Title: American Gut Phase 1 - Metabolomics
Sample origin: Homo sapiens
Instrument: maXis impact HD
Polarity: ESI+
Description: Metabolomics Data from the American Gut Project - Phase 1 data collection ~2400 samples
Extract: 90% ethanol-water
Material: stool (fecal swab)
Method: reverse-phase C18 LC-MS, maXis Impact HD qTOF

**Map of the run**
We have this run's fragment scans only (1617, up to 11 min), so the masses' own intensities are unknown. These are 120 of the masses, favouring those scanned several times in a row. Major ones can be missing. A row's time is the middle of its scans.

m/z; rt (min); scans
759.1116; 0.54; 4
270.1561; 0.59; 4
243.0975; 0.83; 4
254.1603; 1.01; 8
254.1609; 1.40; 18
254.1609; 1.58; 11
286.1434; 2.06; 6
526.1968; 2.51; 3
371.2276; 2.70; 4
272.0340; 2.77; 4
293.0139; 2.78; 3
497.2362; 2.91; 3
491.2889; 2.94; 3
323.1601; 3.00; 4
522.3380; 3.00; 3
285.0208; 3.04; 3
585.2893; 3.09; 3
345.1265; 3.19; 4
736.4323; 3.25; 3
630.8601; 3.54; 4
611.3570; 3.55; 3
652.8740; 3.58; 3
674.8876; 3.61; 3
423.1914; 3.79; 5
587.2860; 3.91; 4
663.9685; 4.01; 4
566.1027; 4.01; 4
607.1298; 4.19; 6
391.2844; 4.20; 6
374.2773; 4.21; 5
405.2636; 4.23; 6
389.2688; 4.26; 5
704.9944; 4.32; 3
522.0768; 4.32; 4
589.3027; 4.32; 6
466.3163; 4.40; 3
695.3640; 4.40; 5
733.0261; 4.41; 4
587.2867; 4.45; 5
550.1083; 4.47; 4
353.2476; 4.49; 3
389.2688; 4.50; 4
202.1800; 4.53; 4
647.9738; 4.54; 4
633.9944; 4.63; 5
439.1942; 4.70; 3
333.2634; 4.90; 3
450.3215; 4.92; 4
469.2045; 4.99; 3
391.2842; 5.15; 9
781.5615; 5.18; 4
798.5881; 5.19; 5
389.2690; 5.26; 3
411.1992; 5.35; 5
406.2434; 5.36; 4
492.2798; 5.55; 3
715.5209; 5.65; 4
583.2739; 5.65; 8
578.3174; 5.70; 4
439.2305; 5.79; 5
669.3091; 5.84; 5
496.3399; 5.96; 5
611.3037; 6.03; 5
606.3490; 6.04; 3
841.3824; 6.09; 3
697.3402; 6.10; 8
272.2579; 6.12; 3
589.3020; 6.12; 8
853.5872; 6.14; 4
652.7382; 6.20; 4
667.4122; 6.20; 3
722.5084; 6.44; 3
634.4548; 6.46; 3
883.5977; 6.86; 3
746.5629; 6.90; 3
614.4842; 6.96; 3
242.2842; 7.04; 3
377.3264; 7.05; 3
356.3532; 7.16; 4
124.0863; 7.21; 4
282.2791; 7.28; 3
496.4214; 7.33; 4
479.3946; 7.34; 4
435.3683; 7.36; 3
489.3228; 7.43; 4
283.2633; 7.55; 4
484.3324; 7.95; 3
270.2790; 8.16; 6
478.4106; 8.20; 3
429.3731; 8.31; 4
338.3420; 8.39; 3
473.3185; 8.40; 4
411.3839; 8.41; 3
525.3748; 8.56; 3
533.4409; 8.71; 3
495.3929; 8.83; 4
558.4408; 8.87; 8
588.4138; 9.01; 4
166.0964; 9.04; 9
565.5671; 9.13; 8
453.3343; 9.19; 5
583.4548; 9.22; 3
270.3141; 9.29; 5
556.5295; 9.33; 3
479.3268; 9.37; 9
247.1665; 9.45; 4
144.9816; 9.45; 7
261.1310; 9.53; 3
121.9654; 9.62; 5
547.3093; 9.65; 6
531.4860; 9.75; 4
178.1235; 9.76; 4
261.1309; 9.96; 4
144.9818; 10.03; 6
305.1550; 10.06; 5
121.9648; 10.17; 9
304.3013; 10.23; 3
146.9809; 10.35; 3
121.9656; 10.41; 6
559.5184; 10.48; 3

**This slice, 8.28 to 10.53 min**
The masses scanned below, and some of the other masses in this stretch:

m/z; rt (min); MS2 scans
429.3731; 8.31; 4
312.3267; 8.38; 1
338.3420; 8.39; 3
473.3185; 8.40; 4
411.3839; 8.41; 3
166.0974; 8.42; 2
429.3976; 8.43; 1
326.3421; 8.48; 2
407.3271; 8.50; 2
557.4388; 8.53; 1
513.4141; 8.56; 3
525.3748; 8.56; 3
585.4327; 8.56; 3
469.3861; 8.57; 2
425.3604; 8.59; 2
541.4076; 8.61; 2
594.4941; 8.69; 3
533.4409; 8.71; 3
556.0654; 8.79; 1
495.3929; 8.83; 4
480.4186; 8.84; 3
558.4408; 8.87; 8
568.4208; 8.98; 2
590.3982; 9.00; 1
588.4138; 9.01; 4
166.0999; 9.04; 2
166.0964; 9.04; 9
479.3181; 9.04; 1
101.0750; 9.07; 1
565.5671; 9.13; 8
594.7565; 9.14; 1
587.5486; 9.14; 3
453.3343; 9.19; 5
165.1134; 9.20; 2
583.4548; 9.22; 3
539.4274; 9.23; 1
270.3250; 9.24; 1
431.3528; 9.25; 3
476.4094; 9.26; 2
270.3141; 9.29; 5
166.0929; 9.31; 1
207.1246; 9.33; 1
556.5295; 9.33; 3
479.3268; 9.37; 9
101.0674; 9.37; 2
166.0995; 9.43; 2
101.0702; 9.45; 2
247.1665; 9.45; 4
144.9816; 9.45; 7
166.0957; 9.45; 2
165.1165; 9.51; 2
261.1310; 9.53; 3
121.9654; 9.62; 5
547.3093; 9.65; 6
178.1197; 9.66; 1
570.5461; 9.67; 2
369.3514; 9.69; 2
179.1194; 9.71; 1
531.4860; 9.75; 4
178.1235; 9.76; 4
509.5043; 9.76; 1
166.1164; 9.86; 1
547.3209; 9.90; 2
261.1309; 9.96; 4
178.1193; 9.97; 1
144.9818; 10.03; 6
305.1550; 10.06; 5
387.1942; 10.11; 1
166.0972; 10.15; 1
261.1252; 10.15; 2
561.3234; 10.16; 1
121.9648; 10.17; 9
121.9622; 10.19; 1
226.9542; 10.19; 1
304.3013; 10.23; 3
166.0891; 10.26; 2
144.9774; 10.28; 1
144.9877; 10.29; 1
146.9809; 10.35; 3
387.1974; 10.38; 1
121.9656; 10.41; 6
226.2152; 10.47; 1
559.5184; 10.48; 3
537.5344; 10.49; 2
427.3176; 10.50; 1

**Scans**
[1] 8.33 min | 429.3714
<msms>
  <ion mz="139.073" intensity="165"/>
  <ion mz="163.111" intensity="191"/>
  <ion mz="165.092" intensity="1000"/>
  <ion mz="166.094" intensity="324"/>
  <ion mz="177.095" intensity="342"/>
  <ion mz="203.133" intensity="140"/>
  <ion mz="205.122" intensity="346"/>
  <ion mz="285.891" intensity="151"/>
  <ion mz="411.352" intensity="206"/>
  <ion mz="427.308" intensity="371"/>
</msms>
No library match. No formula scored well.

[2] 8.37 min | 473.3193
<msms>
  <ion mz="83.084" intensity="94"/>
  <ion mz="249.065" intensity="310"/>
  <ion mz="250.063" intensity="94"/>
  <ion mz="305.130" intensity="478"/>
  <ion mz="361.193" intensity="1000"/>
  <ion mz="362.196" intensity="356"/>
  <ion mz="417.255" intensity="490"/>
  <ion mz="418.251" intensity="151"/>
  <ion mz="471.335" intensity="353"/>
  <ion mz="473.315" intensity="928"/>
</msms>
Likely formula C29H45O3P ([M+H]+, ion C29H46O3P+). Class: Benzene and substituted derivatives. A better scan would help confirm this.
Annotated peaks: 473.315: C29H46O3P+ (precursor); 417.255: C25H38O3P+ (loss of C4H8); 361.193: C21H30O3P+; 305.130: C17H22O3P+
Candidates for C29H45O3P [M+H]+, with the chance of each: bis(2,4-ditert-butylphenyl) methyl phosphite, COP(Oc1ccc(C(C)(C)C)cc1C(C)(C)C)Oc1ccc(C(C)(C)C)cc1C(C)(C)C, p=21%; CC(C)(C)c1ccc(OP(C)(=O)Oc2ccc(C(C)(C)C)cc2C(C)(C)C)c(C(C)(C)C)c1, p=7%; Cc1cc(C(C)(C)C)c(OP(O)Oc2ccc(C(C)(C)C)cc2C(C)(C)C)c(C(C)(C)C)c1, p=3%; something else, p=69%

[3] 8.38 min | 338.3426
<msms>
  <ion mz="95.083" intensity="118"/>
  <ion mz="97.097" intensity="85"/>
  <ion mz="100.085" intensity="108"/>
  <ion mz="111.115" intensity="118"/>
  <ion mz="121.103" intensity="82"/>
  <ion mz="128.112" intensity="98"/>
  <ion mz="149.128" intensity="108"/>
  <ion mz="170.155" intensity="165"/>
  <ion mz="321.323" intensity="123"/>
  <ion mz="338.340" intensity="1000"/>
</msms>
A weak lead: FA 22:1 amide, C22H43NO, [M+H]+.

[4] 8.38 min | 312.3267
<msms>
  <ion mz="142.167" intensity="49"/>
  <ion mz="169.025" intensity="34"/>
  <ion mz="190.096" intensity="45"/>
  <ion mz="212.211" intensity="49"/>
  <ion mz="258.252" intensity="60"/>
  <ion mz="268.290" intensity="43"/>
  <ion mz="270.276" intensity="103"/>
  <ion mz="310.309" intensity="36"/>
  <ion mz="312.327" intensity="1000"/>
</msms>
Ion formula probably C20H42NO+. A better scan would help confirm this.

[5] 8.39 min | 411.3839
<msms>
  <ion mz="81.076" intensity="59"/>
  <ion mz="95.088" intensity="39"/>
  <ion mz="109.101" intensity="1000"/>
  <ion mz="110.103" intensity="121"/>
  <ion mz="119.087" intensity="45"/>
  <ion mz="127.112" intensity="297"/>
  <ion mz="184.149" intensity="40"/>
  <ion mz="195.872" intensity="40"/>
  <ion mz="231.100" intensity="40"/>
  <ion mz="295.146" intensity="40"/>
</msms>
The ion is C26H51O3+. A better scan would help confirm this.
Annotated peaks: 127.112: C8H15O+; 109.101: C8H13+
Candidates for C26H50O3 [M+H]+, with the chance of each: 4-(oxolan-2-yl)butan-2-yl octadecanoate, CCCCCCCCCCCCCCCCCC(=O)OC(C)CCC1CCCO1, p=11%; 6-(oxiran-2-yl)hexyl octadecanoate, CCCCCCCCCCCCCCCCCC(=O)OCCCCCCC1CO1, p=4%; something else, p=85%

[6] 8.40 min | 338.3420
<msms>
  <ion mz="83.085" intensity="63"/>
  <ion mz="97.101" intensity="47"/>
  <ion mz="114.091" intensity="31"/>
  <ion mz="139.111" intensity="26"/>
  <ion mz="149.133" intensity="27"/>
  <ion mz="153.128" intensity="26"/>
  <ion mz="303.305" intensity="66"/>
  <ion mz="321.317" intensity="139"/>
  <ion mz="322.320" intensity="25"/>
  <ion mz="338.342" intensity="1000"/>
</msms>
The ion is C22H44NO+. Class: Fatty Acyls.
Annotated peaks: 338.342: C22H44NO+ (precursor); 303.305: C22H39+ (loss of H2O + NH3); 153.128: C10H17O+; 149.133: C11H17+; 139.111: C9H15O+; 114.091: C6H12NO+; 97.101: C7H13+; 83.085: C6H11+

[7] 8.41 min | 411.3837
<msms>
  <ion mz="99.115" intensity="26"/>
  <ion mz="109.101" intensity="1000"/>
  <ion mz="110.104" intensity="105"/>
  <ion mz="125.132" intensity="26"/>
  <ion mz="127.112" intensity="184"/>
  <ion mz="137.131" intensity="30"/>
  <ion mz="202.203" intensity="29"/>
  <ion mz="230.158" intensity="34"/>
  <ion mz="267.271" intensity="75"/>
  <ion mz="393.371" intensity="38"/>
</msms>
Likely formula C26H50O3 ([M+H]+, ion C26H51O3+). A better scan would help confirm this.
Annotated peaks: 127.112: C8H15O+; 109.101: C8H13+
Candidates for C26H50O3 [M+H]+, with the chance of each: 4-(oxolan-2-yl)butan-2-yl octadecanoate, CCCCCCCCCCCCCCCCCC(=O)OC(C)CCC1CCCO1, p=14%; something else, p=86%

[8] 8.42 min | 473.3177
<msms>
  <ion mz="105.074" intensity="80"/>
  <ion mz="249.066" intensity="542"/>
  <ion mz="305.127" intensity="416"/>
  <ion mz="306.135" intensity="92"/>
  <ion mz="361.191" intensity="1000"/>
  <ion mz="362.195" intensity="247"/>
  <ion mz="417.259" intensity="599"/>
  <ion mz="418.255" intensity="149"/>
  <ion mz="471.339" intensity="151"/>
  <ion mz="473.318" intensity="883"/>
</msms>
The ion is C29H46O3P+. A better scan would help confirm this.

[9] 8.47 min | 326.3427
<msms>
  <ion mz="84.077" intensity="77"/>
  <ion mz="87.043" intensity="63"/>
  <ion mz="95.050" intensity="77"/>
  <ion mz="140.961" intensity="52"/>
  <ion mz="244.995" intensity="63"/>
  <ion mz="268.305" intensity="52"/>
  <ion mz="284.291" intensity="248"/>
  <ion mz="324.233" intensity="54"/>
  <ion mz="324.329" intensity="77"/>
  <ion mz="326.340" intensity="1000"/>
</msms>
Ion formula probably C21H44NO+. A better scan would help confirm this.

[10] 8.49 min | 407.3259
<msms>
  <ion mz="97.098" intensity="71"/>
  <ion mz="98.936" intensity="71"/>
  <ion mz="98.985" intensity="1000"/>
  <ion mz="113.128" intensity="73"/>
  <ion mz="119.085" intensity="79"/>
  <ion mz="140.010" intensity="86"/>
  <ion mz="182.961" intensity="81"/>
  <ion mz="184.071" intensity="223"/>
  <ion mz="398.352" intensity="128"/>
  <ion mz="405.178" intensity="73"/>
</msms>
Ion formula probably C22H48O4P+. A better scan would help confirm this.
Annotated peaks: 119.085: C9H11+; 98.985: H4O4P+
Candidates for C22H47O4P [M+H]+, with the chance of each: diheptyl octyl phosphate, CCCCCCCCOP(=O)(OCCCCCCC)OCCCCCCC, p=4%; bis(9-methyldecyl) hydrogen phosphate, CC(C)CCCCCCCCOP(=O)(O)OCCCCCCCCC(C)C, p=3%; diundecyl hydrogen phosphate, CCCCCCCCCCCOP(=O)(O)OCCCCCCCCCCC, p=3%; something else, p=90%

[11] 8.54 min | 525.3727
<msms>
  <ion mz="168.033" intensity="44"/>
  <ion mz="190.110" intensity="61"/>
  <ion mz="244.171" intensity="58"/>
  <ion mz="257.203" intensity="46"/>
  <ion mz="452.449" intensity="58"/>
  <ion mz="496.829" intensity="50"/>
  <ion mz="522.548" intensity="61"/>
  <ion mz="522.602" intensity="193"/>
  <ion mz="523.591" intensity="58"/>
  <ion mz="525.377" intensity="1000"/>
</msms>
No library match. No formula scored well.

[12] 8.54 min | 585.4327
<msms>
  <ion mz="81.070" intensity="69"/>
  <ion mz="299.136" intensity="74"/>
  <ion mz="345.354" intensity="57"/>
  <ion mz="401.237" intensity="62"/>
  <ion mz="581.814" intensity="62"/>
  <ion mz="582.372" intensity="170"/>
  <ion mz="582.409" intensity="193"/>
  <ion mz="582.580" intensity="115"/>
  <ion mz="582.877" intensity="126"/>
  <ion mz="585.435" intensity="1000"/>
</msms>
Ion formula probably C31H62NaO8+. A better scan would help confirm this.

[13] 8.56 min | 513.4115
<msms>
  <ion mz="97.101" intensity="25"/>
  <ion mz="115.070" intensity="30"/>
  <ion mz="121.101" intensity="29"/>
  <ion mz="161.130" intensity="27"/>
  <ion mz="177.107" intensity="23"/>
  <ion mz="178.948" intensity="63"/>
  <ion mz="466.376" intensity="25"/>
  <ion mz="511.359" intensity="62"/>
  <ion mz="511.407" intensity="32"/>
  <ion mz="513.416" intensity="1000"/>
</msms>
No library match. No formula scored well. Low-mass fragments fit 121.101 C9H13+, 97.101 C7H13+.

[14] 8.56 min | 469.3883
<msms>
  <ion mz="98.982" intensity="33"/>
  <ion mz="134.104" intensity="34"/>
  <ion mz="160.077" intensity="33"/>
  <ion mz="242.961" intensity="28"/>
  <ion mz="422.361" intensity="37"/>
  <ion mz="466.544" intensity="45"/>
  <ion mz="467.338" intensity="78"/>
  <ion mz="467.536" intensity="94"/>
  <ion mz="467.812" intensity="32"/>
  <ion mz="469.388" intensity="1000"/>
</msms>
Ion formula probably C26H54NaO5+. This ion alone may not settle the call.

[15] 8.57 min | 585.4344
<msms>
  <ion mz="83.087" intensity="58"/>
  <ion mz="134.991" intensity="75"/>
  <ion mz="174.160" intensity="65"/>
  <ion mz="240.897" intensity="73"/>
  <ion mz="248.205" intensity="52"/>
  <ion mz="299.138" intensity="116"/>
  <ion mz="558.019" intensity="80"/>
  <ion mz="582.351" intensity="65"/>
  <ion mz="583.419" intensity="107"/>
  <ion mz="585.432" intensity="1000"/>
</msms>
Ion formula probably C31H62NaO8+. A better scan would help confirm this.

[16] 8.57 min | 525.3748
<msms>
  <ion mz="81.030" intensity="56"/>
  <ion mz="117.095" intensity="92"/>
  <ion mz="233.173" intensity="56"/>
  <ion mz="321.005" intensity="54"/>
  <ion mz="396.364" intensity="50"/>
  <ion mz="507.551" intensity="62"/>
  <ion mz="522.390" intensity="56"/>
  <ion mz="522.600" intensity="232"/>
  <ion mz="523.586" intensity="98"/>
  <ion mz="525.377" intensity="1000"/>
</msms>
Ion formula probably C28H54NaO7+. This ion alone may not settle the call.

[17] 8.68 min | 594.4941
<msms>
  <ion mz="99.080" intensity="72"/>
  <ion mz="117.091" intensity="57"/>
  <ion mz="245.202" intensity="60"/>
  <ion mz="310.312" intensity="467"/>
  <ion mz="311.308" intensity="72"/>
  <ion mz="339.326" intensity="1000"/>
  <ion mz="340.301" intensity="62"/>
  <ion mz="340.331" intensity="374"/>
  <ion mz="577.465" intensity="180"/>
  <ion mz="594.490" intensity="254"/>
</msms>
Ion formula probably C32H68NO8+. This ion alone may not settle the call.
Annotated peaks: 594.490: C32H68NO8+ (precursor); 577.465: C32H65O8+ (loss of NH3); 310.312: C20H40NO+; 117.091: C6H13O2+; 99.080: C6H11O+

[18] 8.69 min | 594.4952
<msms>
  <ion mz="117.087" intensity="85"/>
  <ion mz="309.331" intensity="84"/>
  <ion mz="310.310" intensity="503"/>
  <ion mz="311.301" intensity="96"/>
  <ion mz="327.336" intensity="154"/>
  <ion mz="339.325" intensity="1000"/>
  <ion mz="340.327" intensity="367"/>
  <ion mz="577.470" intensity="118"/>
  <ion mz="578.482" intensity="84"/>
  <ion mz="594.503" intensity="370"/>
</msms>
Ion formula probably C32H68NO8+. This ion alone may not settle the call.

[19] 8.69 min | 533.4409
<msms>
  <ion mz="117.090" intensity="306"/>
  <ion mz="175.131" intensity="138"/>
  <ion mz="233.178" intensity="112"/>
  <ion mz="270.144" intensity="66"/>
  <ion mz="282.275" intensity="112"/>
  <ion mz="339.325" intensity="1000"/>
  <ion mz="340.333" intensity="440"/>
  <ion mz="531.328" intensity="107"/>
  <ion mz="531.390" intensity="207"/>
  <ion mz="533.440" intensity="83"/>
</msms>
Likely formula C30H60O7 ([M+H]+, ion C30H61O7+). A better scan would help confirm this.
Annotated peaks: 533.440: C30H61O7+ (precursor); 339.325: C22H43O2+; 117.090: C6H13O2+
Candidates for C30H60O7 [M+H]+, with the chance of each: CCCCCCCCCCCCCCCCCCCC(=O)OCCOCCOCCOCCOCCO (in silico), p=16%; something else, p=84%

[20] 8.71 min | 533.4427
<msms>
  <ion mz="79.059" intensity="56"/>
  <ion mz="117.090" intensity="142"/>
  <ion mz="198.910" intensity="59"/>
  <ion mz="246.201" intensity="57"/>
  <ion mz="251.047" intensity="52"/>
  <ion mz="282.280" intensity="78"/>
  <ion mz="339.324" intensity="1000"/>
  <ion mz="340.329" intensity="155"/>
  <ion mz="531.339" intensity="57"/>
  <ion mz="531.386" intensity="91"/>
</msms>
Likely formula C30H60O7 ([M+H]+, ion C30H61O7+). A better scan would help confirm this.
Annotated peaks: 339.324: C22H43O2+; 117.090: C6H13O2+
Candidates for C30H60O7 [M+H]+, with the chance of each: CCCCCCCCCCCCCCCCCCCC(=O)OCCOCCOCCOCCOCCO (in silico), p=16%; something else, p=84%

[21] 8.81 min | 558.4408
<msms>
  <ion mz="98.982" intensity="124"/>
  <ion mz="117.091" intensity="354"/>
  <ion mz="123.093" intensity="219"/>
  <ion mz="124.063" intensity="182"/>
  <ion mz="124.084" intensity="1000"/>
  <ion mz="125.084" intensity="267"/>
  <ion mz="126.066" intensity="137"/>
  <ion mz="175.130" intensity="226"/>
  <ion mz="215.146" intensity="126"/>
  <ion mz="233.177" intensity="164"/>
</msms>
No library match. No formula scored well. Low-mass fragments fit 117.091 C6H13O2+.

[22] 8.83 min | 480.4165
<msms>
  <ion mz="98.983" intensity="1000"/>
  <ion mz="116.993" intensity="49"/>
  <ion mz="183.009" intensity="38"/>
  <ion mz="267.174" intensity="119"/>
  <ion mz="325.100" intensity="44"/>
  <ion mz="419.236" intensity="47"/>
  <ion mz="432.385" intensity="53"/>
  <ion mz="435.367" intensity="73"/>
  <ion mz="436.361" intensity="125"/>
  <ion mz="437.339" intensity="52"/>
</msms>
Likely formula C26H55O4P ([M+NH4]+, ion C26H59NO4P+). Class: Organic phosphoric acids and derivatives. A better scan would help confirm this.
Annotated peaks: 98.983: H4O4P+
Candidates for C26H55O4P [M+NH4]+, with the chance of each: didodecyl ethyl phosphate, CCCCCCCCCCCCOP(=O)(OCC)OCCCCCCCCCCCC, p=26%; something else, p=74%

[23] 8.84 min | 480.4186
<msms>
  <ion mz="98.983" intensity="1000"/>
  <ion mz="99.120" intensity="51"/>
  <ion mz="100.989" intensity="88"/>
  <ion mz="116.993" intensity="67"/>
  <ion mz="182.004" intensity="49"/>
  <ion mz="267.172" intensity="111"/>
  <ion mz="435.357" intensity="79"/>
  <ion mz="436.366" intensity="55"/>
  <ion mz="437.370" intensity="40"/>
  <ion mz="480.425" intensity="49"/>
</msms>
Likely formula C26H55O4P ([M+NH4]+, ion C26H59NO4P+). Class: Organic phosphoric acids and derivatives.
Annotated peaks: 435.357: C24H52O4P+ (loss of C2H7N); 267.172: C12H28O4P+; 98.983: H4O4P+

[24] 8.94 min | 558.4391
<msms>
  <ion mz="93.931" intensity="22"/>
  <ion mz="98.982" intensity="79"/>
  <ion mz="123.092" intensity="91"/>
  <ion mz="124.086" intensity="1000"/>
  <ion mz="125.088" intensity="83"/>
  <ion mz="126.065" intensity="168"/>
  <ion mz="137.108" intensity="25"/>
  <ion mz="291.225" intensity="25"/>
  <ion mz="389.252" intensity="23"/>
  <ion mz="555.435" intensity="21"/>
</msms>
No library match. No formula scored well. Low-mass fragments fit 124.086 C6H10N3+, 123.092 C7H11N2+.

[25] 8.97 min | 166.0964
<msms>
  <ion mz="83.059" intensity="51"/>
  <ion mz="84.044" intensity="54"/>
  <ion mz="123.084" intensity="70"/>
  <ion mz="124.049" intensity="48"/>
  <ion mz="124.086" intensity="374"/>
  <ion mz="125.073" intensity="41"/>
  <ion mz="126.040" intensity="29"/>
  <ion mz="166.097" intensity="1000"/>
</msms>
Likely formula C8H11N3O ([M+H]+, ion C8H12N3O+). Class: Organonitrogen compounds. A better scan would help confirm this.
Annotated peaks: 166.097: C8H12N3O+ (precursor); 124.086: C6H10N3+ (loss of C2H2O); 84.044: C4H6NO+ (loss of C4H6N2)
Candidates for C8H11N3O [M+H]+, with the chance of each: N-(2,5-dimethylpyrimidin-4-yl)acetamide, CC(=O)Nc1nc(C)ncc1C (in silico), p=7%; N-(2,6-dimethylpyrimidin-4-yl)acetamide, CC(=O)Nc1cc(C)nc(C)n1 (in silico), p=6%; N-(4,6-dimethylpyrimidin-2-yl)acetamide, CC(=O)Nc1nc(C)cc(C)n1, p=5%; something else, p=82%

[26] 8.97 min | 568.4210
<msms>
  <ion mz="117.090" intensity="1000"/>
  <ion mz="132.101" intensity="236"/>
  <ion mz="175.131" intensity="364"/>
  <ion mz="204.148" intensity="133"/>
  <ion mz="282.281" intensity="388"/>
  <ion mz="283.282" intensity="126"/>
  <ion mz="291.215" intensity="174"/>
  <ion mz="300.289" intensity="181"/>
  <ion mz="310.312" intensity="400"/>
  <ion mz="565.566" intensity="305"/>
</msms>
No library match. No formula scored well.

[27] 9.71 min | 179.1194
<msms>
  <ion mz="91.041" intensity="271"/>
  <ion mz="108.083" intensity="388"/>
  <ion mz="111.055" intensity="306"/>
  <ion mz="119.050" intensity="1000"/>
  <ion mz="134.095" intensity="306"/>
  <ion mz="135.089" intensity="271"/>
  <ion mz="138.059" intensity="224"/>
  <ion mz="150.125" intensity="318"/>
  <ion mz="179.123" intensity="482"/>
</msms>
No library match. No formula scored well. Low-mass fragments fit 111.055 C5H7N2O+.

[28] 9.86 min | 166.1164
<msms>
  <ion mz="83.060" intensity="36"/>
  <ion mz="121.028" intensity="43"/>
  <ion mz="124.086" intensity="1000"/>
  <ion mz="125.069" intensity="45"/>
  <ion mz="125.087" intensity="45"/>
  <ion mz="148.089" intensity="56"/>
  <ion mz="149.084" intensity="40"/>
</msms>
Likely formula C8H12N4 ([M+H]+, ion C8H13N4+). What was isolated is the M+1 isotope of that ion.

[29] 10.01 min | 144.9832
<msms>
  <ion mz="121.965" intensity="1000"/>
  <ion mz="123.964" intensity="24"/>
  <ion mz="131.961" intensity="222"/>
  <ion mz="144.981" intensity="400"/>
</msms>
Ion formula probably C5H2N2NaS+. A better scan would help confirm this. Much of the strong signal is not assigned to this ion.

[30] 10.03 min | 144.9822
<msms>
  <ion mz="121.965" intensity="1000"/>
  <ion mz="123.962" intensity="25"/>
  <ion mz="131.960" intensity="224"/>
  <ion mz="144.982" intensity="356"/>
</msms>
Reads as inorganic or metal-containing ion.

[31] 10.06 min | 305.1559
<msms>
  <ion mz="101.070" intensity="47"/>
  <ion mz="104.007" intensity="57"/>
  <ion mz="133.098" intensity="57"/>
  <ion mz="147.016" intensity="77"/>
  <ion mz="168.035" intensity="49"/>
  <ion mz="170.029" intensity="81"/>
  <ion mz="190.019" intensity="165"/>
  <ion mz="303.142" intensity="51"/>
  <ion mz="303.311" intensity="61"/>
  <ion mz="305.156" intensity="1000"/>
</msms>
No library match. No formula scored well. Low-mass fragments fit 101.070 C4H9N2O+.

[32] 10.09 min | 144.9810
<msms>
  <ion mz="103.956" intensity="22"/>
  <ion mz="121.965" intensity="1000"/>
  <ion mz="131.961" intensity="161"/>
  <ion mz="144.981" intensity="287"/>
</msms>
Reads as inorganic or metal-containing ion.

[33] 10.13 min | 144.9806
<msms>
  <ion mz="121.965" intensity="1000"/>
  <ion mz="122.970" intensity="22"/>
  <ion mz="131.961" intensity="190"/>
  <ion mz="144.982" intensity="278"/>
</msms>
Reads as inorganic or metal-containing ion.

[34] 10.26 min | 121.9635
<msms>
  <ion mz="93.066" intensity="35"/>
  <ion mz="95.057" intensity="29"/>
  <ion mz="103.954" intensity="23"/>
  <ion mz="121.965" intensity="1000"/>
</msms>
Reads as inorganic or metal-containing ion. A better scan would help confirm this.

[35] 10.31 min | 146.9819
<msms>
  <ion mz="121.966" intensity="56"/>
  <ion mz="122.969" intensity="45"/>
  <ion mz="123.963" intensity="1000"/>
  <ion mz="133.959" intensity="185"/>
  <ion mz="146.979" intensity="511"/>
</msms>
Reads as inorganic or metal-containing ion.

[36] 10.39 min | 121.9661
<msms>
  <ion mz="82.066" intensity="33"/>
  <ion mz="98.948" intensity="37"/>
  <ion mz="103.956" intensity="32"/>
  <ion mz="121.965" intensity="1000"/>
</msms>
Reads as inorganic or metal-containing ion.

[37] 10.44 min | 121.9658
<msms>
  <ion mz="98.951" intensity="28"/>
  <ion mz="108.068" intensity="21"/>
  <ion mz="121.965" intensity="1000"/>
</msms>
Reads as inorganic or metal-containing ion. A better scan would help confirm this.

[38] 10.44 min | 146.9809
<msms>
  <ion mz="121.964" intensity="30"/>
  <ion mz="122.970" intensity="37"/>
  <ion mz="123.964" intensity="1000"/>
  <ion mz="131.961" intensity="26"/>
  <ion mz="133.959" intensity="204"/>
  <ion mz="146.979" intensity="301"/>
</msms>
Reads as inorganic or metal-containing ion.

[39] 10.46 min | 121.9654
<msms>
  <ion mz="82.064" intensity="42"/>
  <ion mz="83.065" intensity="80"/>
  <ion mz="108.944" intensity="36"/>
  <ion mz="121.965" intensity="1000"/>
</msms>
Reads as inorganic or metal-containing ion. A better scan would help confirm this.

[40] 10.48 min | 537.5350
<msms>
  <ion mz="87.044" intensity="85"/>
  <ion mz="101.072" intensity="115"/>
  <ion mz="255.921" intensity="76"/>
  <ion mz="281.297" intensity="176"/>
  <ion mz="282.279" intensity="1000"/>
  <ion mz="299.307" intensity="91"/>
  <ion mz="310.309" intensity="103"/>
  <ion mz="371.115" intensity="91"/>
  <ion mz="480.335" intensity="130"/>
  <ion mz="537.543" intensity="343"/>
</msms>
Likely formula C34H68N2O2 ([M+H]+, ion C34H69N2O2+).
Annotated peaks: 310.309: C20H40NO+; 282.279: C18H36NO+; 87.044: C4H7O2+
Candidates for C34H68N2O2 [M+H]+, with the chance of each: N-[2-(hexadecanoylamino)ethyl]hexadecanamide, CCCCCCCCCCCCCCCC(=O)NCCNC(=O)CCCCCCCCCCCCCCC, p=21%; 2-hexyl-N-[2-(2-hexyldecanoylamino)ethyl]decanamide, CCCCCCCCC(CCCCCC)C(=O)NCCNC(=O)C(CCCCCC)CCCCCCCC, p=4%; something else, p=75%

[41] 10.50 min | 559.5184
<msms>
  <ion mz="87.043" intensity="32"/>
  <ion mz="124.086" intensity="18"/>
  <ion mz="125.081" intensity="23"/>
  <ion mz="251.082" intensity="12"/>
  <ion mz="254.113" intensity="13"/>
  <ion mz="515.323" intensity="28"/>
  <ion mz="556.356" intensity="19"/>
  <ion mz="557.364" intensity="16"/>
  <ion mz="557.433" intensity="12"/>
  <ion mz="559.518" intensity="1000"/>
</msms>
Comes out with scan 40, and together they fit one molecule, C34H68N2O2, as [M+H]+ there and [M+Na]+ here. So this ion is probably C34H68N2NaO2+.

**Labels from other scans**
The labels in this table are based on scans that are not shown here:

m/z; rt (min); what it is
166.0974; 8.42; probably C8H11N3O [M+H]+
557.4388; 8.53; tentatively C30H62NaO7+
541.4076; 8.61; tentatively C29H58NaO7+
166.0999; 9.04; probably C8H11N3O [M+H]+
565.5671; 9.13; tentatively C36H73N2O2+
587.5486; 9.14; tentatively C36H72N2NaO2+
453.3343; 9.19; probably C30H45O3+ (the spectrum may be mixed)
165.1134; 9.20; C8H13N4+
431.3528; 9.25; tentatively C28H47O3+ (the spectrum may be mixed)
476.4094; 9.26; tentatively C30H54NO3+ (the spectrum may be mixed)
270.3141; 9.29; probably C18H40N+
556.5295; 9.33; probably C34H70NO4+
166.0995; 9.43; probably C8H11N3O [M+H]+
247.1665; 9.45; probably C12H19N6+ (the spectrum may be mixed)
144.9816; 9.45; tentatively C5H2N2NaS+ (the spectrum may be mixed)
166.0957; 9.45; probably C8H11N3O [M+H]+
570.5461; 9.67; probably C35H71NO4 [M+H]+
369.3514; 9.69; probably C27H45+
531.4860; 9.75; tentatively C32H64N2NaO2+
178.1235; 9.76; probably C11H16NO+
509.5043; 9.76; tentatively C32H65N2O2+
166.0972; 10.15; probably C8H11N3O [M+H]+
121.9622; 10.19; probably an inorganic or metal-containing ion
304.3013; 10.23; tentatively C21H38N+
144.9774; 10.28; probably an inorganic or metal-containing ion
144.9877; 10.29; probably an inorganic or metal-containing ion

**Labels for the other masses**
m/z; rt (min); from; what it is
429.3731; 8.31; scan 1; unassigned
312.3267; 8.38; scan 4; tentatively C20H42NO+
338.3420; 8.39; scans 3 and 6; tentatively FA 22:1 amide, C22H43NO [M+H]+, usually a lab contaminant
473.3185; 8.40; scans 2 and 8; probably C29H45O3P [M+H]+
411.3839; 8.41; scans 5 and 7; probably C26H50O3 [M+H]+
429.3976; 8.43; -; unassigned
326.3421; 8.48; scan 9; tentatively C21H44NO+
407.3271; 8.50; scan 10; tentatively C22H48O4P+
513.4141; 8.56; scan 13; unassigned
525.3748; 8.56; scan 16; tentatively C28H54NaO7+
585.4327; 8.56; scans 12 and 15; tentatively C31H62NaO8+
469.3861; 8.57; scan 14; tentatively C26H54NaO5+
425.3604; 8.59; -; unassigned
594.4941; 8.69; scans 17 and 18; tentatively C32H68NO8+
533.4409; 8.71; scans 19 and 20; probably C30H60O7 [M+H]+
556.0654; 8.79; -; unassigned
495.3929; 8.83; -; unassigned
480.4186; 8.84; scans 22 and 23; probably C26H55O4P [M+NH4]+
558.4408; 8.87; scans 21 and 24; unassigned
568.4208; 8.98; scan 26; unassigned
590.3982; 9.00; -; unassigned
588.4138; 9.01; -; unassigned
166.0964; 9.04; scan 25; probably C8H11N3O [M+H]+
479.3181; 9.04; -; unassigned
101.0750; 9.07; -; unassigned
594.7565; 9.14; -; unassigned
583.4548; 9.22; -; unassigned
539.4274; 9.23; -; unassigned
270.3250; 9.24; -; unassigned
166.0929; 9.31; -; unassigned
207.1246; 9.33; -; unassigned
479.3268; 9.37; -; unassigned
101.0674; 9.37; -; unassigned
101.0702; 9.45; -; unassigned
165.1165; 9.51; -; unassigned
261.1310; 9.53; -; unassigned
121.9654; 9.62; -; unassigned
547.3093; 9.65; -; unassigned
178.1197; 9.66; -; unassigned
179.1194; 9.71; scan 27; unassigned
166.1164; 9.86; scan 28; perhaps an isotope peak of C8H13N4+
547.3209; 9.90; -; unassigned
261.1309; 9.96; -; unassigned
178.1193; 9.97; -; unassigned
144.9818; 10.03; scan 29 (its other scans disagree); tentatively C5H2N2NaS+ (the spectrum may be mixed)
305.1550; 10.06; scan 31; unassigned
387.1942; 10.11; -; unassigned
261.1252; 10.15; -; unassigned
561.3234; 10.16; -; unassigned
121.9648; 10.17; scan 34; probably an inorganic or metal-containing ion
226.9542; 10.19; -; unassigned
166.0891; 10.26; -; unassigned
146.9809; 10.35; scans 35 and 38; probably an inorganic or metal-containing ion
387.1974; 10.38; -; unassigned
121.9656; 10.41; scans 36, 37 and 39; probably an inorganic or metal-containing ion
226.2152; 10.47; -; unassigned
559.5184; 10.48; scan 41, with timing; probably [M+Na]+ of the molecule that gives 537.5344 (C34H68N2O2)
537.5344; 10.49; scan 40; probably C34H68N2O2 [M+H]+
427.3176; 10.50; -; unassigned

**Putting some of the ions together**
- At 10.49 min, 2 masses probably come from one molecule, C34H68N2O2: 537.5344 [M+H]+ and 559.5184 [M+Na]+.